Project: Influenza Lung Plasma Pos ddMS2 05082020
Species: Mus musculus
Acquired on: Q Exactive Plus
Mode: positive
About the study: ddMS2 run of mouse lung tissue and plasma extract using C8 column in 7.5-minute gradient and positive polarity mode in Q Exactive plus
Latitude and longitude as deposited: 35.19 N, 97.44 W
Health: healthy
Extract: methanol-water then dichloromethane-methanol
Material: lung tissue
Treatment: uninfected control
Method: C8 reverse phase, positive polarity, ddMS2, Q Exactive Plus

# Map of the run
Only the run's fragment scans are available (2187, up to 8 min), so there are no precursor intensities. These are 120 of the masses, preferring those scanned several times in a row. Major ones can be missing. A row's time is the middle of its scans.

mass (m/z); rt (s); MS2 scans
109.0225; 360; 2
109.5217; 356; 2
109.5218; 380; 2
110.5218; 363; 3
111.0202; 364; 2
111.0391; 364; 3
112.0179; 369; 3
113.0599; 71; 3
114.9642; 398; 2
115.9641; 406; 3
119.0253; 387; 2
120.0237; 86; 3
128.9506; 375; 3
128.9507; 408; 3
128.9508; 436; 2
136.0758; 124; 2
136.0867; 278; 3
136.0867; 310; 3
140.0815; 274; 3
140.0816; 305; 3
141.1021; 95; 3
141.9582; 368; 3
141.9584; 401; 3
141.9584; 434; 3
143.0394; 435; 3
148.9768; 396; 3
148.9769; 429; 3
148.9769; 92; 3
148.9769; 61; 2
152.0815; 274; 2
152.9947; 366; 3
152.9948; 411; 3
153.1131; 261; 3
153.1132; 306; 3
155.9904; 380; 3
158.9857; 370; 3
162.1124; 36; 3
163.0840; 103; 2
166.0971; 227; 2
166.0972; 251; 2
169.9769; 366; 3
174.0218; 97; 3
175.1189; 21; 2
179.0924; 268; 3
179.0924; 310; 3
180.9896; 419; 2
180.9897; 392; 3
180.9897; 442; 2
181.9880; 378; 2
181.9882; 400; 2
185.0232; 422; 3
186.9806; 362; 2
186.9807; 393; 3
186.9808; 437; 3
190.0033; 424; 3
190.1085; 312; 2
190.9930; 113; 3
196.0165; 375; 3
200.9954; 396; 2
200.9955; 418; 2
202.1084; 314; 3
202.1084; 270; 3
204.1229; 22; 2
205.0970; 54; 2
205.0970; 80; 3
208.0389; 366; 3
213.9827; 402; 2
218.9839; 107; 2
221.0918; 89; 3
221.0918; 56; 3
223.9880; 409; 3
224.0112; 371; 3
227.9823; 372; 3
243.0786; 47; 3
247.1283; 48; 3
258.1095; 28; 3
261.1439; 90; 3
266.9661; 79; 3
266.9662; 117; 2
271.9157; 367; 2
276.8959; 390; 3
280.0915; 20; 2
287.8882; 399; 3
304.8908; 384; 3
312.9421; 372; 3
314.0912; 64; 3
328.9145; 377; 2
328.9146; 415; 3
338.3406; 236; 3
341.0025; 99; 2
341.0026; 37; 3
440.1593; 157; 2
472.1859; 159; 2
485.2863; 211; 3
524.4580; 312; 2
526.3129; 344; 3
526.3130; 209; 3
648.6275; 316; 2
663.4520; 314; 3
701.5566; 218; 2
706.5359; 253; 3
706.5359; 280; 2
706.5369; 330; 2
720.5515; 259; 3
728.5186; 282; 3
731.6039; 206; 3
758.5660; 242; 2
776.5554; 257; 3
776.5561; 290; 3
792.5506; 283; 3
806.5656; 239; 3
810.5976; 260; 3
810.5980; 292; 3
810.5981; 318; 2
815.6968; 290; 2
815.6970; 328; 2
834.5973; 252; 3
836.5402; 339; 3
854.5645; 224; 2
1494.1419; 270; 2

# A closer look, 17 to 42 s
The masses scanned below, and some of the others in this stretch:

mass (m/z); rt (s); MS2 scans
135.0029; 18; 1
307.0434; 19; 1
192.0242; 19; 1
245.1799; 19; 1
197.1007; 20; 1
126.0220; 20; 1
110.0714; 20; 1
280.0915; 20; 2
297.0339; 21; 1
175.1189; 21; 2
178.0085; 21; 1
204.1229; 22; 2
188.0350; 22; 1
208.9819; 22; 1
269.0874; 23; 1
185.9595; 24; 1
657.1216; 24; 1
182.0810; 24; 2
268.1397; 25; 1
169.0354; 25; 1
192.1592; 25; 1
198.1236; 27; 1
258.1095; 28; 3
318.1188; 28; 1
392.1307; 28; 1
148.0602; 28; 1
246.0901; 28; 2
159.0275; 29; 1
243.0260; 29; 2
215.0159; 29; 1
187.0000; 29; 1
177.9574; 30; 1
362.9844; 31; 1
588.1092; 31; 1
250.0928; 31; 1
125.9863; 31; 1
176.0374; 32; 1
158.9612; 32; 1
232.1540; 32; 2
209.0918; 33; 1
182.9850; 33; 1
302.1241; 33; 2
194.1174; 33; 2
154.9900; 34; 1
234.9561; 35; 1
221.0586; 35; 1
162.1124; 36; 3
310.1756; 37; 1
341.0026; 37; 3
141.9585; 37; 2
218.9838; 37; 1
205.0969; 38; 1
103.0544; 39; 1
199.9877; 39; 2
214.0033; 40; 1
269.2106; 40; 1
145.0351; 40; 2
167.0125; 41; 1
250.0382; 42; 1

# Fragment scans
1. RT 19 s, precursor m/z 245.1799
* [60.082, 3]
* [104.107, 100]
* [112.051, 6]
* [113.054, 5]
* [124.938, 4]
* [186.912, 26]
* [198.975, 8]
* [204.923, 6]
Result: Unassigned.

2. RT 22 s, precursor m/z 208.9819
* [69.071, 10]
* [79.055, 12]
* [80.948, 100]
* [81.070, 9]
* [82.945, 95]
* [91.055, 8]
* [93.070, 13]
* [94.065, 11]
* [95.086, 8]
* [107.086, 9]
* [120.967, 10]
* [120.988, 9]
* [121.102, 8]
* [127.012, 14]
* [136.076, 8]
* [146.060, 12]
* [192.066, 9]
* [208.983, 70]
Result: Composition C3H7NaO7P+; not identified further. This ion alone may not settle the call. Some main peaks are unassigned, so the spectrum may be mixed.

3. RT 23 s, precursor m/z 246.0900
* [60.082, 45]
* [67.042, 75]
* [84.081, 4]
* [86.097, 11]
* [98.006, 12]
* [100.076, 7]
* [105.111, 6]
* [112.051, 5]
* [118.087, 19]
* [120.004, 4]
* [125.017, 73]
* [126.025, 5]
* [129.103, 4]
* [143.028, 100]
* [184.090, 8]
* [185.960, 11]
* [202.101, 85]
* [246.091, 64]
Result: Ion C9H16N3O3S+, likely [M]+ of C9H16N3O3S; structure open. (p = 0.81). Class: Carboxylic acids and derivatives.
Annotated peaks:
- 246.091 precursor
- 202.101 C8H16N3OS+ (loss of CO2)
- 184.090 C8H14N3S+ (loss of CH2O3)
- 143.028 C5H7N2OS+
- 125.017 C5H5N2S+
- 118.087 C5H12NO2+
- 112.051 C4H6N3O+
- 100.076 C5H10NO+
- 98.006 C4H4NS+
- 86.097 C5H12N+
- 60.082 C3H10N+
Ranked candidates:
- C[N+](C)(C)C(C(=O)[O-])C(O)c1c[nH]c(=S)[nH]1 as [M+H]+ (0.27)
- C[N+](C)(C)C(Cc1cnc(SO)[nH]1)C(=O)O as [M]+ (0.21)
- something else (0.52)

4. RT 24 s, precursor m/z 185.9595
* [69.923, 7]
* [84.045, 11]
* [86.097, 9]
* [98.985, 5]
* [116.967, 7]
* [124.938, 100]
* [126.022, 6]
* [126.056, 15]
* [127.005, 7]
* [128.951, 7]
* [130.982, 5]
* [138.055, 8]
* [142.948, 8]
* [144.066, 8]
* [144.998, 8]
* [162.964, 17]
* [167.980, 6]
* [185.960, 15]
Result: No annotation.

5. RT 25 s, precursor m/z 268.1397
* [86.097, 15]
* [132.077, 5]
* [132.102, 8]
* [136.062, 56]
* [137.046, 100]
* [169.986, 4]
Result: Ion C11H18N5O3+, likely [M+H]+ of C11H17N5O3; structure open. (p = 0.89). Class: Carboxylic acids and derivatives.
Annotated peaks:
- 137.046 C5H5N4O+
- 136.062 C5H6N5+
- 132.102 C6H14NO2+
- 132.077 C4H10N3O2+
- 86.097 C5H12N+

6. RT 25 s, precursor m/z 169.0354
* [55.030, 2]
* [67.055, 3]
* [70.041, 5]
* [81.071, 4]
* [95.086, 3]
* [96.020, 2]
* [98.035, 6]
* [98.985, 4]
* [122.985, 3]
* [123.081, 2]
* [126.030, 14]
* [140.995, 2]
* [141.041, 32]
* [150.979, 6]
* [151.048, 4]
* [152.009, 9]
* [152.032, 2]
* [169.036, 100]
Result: [M+H]+ of C5H4N4O3, probably Uric acid, O=c1[nH]c(=O)c2[nH]c(O)nc2[nH]1. (p = 0.87). Class: Imidazopyrimidines.
Annotated peaks:
- 169.036 precursor
- 141.041 C4H5N4O2+ (loss of CO)
- 126.030 C4H4N3O2+ (loss of HNCO)
- 98.035 C3H4N3O+ (loss of C2HNO2)
- 96.020 C3H2N3O+ (loss of C2H3NO2)
- 55.030 C2H3N2+
Ranked candidates for C5H4N4O3 [M+H]+:
- Uric acid, O=c1[nH]c(=O)c2[nH]c(O)nc2[nH]1 (0.87)
- 2,4-dihydro-1H-pyrazolo[4,3-d]pyrimidine-3,5,7-trione, O=c1[nH]c(=O)c2[nH][nH]c(=O)c2[nH]1 (0.04)
- something else (0.09)

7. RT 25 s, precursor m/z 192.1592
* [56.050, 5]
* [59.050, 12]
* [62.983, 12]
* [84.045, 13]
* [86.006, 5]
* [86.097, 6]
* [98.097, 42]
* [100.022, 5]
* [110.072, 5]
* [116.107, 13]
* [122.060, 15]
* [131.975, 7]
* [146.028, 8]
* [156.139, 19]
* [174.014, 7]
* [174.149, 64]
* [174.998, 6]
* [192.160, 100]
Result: [M+H]+ of C9H21NO3, probably Triisopropanolamine, CC(O)CN(CC(C)O)CC(C)O. (p = 0.82). Class: Organonitrogen compounds.
Annotated peaks:
- 192.160 precursor
- 174.149 C9H20NO2+ (loss of H2O)
- 156.139 C9H18NO+ (loss of 2 H2O)
- 116.107 C6H14NO+ (loss of C3H8O2)
- 98.097 C6H12N+
- 86.097 C5H12N+
- 84.045 C4H6NO+
- 59.050 C3H7O+
- 56.050 C3H6N+
Ranked candidates for C9H21NO3 [M+H]+:
- Triisopropanolamine, CC(O)CN(CC(C)O)CC(C)O (0.82)
- something else (0.18)

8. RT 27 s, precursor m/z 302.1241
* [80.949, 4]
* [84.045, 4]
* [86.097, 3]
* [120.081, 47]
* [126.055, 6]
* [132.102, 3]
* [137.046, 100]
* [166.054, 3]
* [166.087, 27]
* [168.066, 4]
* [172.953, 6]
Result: Fragments with one fitting formula: 120.081 C8H10N+. Ranked ion formulas (unconfirmed): C14H24NO2S2+ 0.16.

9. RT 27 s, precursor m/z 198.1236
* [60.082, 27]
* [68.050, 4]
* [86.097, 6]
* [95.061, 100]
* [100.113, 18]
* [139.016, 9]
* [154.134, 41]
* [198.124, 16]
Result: Tentatively Hercynine, C[N+](C)(C)C(Cc1cnc[nH]1)C(=O)[O-] (C9H15N3O2, [M+H]+). (p = 0.69). Class: Carboxylic acids and derivatives.
Annotated peaks:
- 198.124 precursor
- 154.134 C8H16N3+ (loss of CO2)
- 100.113 C6H14N+ (loss of C3H2N2O2)
- 95.061 C5H7N2+
- 86.097 C5H12N+
- 68.050 C4H6N+
- 60.082 C3H10N+
Ranked candidates for C9H15N3O2 [M+H]+:
- Hercynine, C[N+](C)(C)C(Cc1cnc[nH]1)C(=O)[O-] (0.69)
- something else (0.31)

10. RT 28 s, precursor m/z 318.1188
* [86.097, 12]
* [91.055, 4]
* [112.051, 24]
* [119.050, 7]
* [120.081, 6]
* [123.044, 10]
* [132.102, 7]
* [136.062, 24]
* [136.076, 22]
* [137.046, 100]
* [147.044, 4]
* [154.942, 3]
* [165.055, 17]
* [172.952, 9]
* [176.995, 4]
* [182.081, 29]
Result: Best ion formula, uncertain: C13H20NO8+. May be an in-source fragment. (p = 0.73).
Annotated peaks:
- 182.081 C9H12NO3+
- 165.055 C9H9O3+
- 147.044 C9H7O2+
- 137.046 C4H9O5+
- 136.076 C8H10NO+
- 132.102 C6H14NO2+
- 123.044 C7H7O2+
- 120.081 C8H10N+
- 119.050 C8H7O+
- 86.097 C5H12N+

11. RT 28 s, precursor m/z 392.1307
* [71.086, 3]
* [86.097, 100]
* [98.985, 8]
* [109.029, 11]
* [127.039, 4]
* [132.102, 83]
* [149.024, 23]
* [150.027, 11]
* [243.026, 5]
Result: Fragments with one fitting formula: 109.029 C6H5O2+, 86.097 C5H12N+.

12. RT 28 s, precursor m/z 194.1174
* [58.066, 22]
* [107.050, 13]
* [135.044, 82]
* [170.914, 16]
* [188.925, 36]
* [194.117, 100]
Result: [M]+ of C11H16NO2; a weak lead is (4-carboxyphenyl)methyl-trimethylazanium, C[N+](C)(C)Cc1ccc(C(=O)O)cc1 or something close to it. (p = 0.51). Class: Benzene and substituted derivatives.
Annotated peaks:
- 194.117 precursor
- 135.044 C8H7O2+ (loss of C3H9N)
- 107.050 C7H7O+ (loss of C4H9NO)
- 58.066 C3H8N+
Ranked candidates for C11H16NO2 [M]+:
- (4-carboxyphenyl)methyl-trimethylazanium, C[N+](C)(C)Cc1ccc(C(=O)O)cc1 (0.46)
- (3-carboxyphenyl)methyl-trimethylazanium, C[N+](C)(C)Cc1cccc(C(=O)O)c1 (0.03)
- something else (0.51)

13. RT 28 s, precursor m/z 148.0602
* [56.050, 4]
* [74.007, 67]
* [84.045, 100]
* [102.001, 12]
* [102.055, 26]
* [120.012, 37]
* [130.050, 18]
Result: [M+H]+ of C5H9NO4, probably glutamic acid, NC(CCC(=O)O)C(=O)O. (p = 0.81). Class: Carboxylic acids and derivatives.
Annotated peaks:
- 130.050 C5H8NO3+ (loss of H2O)
- 102.055 C4H8NO2+ (loss of CH2O2)
- 84.045 C4H6NO+ (loss of CH2O2 + H2O)
Ranked candidates for C5H9NO4 [M+H]+:
- glutamic acid, NC(CCC(=O)O)C(=O)O (0.81)
- 2-hydroxyglutaramic acid, NC(=O)CCC(O)C(=O)O (0.04)
- something else (0.15)

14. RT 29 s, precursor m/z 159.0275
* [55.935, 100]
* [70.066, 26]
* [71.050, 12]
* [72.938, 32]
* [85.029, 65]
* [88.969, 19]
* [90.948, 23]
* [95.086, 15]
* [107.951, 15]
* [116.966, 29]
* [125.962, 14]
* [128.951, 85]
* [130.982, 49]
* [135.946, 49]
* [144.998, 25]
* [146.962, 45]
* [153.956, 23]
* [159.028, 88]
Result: Likely inorganic or metal-containing ion. A better scan would help confirm this. (p = 0.78)

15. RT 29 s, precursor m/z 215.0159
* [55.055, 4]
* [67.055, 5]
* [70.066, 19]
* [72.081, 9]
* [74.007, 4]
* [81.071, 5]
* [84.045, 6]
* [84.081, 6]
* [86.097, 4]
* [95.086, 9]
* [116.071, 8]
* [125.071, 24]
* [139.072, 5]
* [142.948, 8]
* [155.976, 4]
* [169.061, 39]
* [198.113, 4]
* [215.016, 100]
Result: No confident match or formula.

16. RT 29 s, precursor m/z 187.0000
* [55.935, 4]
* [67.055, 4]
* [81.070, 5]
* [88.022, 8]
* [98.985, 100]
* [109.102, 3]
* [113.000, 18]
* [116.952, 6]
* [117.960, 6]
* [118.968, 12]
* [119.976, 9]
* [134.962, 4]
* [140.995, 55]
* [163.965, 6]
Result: Tentatively 3-phosphoglyceric acid, O=C(O)C(O)COP(=O)(O)O (C3H7O7P, [M+H]+). (p = 0.57). Class: Organooxygen compounds.
Annotated peaks:
- 140.995 C2H6O5P+ (loss of CH2O2)
- 113.000 CH6O4P+ (loss of C2H2O3)
- 98.985 H4O4P+ (loss of C3H4O3)
Ranked candidates for C3H7O7P [M+H]+:
- 3-phosphoglyceric acid, O=C(O)C(O)COP(=O)(O)O (0.57)
- 2-phosphoglyceric acid, O=C(O)C(CO)OP(=O)(O)O (0.15)
- something else (0.28)

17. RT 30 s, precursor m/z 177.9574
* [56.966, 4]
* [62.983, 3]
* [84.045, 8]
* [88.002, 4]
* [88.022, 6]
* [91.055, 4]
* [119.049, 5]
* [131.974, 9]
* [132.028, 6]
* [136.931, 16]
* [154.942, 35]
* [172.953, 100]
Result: Likely inorganic or metal-containing ion. (p = 0.80)

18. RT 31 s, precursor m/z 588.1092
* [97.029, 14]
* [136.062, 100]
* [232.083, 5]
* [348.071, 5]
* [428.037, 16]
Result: Likely CCOC1OC(COP(=O)(O)OP(=O)(O)OCC2OC(n3cnc4c(N)ncnc43)C(O)C2O)C(O)C1O or a close isomer (C17H27N5O14P2, [M+H]+). (p = 0.70). Class: Purine nucleotides.
Annotated peaks:
- 232.083 C9H14NO6+
- 136.062 C5H6N5+
- 97.029 C5H5O2+

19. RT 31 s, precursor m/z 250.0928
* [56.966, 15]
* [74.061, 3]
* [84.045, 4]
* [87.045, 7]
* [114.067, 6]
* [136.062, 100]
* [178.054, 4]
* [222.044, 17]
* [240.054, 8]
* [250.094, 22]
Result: Best ion formula, uncertain: C10H12N5O3+. This ion alone may not settle the call. (p = 0.90).
Annotated peaks:
- 250.094 precursor
- 136.062 C5H6N5+
- 114.067 C4H8N3O+
- 87.045 C4H7O2+

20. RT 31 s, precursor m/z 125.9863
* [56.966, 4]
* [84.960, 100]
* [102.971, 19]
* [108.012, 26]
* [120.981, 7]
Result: Probably not a sample metabolite as such: calcium adduct ion, CaC3H4NO2+. (p = 0.65)

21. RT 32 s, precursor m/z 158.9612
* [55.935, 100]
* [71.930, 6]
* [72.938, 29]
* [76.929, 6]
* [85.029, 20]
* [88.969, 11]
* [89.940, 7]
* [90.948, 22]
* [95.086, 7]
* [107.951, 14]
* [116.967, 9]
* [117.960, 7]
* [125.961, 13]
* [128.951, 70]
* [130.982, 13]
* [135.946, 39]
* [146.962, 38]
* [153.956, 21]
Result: Likely inorganic or metal-containing ion. (p = 0.80)

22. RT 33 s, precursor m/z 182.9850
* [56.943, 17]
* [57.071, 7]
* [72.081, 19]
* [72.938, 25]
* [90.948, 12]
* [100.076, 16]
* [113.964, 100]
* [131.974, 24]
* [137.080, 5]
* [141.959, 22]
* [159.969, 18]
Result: Probably not a sample metabolite as such: iron adduct ion, FeC5H7N2O2+. (p = 0.82)

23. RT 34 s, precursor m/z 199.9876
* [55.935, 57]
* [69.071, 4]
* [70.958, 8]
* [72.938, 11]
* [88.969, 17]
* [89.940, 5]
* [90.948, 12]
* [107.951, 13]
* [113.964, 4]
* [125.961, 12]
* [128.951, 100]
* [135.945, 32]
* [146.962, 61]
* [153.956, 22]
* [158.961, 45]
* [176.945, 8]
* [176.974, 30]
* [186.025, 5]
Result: Likely inorganic or metal-containing ion. (p = 0.80)

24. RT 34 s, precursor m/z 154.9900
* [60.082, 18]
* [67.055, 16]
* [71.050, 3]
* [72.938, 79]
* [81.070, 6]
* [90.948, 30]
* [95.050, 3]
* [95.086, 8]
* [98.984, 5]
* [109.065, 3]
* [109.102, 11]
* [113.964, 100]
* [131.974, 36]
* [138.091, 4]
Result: Likely inorganic or metal-containing ion. (p = 0.80)

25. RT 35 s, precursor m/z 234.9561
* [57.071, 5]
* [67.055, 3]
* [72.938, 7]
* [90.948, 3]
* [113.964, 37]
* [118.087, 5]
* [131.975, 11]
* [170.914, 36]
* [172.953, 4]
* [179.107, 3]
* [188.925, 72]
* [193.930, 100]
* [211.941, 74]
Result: Likely inorganic or metal-containing ion. (p = 0.80)

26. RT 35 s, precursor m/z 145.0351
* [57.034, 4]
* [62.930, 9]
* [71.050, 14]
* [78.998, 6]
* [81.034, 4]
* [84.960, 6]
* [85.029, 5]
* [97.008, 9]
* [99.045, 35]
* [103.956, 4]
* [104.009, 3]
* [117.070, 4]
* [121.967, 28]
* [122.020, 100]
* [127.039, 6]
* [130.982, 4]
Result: Not annotated.

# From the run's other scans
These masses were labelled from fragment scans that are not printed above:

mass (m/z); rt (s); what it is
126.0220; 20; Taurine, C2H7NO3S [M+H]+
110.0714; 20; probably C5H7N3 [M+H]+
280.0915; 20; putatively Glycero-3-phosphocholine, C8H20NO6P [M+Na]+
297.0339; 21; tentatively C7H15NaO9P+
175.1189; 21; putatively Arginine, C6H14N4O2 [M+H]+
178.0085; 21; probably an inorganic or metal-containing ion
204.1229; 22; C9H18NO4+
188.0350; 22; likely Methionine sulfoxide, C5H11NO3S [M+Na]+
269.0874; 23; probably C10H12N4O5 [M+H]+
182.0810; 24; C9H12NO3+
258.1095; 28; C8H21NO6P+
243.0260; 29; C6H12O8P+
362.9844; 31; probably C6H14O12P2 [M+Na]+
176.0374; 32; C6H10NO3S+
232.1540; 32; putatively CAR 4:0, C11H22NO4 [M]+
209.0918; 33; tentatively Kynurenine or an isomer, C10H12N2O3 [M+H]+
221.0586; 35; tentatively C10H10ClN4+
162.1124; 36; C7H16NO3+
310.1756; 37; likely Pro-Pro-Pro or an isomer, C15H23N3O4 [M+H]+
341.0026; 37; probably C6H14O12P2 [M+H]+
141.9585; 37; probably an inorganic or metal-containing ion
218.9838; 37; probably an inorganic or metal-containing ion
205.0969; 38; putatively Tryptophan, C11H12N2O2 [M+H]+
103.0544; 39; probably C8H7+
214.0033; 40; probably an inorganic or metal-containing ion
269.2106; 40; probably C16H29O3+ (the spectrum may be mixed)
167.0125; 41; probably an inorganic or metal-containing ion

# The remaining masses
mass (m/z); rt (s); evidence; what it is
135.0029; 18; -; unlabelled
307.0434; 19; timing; probably [M+K]+ of the molecule that gives 269.0874 (C10H12N4O5)
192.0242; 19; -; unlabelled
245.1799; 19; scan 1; unlabelled
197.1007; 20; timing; probably [M+Na]+ of the molecule that gives 175.1189 (putatively Arginine)
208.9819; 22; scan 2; probably C3H7NaO7P+ (the spectrum may be mixed)
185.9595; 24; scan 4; unlabelled
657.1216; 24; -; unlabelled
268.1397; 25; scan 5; probably C11H17N5O3 [M+H]+
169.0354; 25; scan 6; likely Uric acid, C5H4N4O3 [M+H]+
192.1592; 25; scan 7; likely Triisopropanolamine, C9H21NO3 [M+H]+, usually a lab contaminant
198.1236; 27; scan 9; tentatively Hercynine, C9H15N3O2 [M+H]+
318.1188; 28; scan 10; tentatively C13H20NO8+
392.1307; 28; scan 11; unlabelled
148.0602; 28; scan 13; likely glutamic acid, C5H9NO4 [M+H]+
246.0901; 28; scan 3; probably C9H16N3O3S [M]+
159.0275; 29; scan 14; probably an inorganic or metal-containing ion
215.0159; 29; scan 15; unlabelled
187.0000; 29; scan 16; tentatively 3-phosphoglyceric acid, C3H7O7P [M+H]+
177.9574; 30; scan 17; probably an inorganic or metal-containing ion
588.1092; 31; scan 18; likely CCOC1OC(COP(=O)(O)OP(=O)(O)OCC2OC(n3cnc4c(N)ncnc43)C(O)C2O)C(O)C1O or an isomer, C17H27N5O14P2 [M+H]+
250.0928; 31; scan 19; tentatively C10H12N5O3+
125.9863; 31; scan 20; probably a calcium adduct ion
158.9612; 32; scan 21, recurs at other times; probably an inorganic or metal-containing ion (perhaps background, or a peak's tail)
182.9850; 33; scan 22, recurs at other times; probably an iron adduct ion (perhaps background, or a peak's tail)
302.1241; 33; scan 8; unlabelled
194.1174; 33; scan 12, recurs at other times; tentatively (4-carboxyphenyl)methyl-trimethylazanium or an isomer, C11H16NO2 [M]+, usually a lab contaminant (perhaps background, or a peak's tail)
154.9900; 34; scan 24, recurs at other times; probably an inorganic or metal-containing ion (perhaps background, or a peak's tail)
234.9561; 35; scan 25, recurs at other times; probably an inorganic or metal-containing ion (perhaps background, or a peak's tail)
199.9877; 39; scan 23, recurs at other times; probably an inorganic or metal-containing ion (perhaps background, or a peak's tail)
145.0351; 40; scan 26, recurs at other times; unlabelled (perhaps background, or a peak's tail)
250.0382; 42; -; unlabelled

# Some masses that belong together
- At 21 s, 2 masses probably come from one molecule, putatively Arginine (C6H14N4O2): 175.1189 [M+H]+ and 197.1007 [M+Na]+.
- At 23 s, 2 masses probably come from one molecule, C10H12N4O5: 269.0874 [M+H]+ and 307.0434 [M+K]+.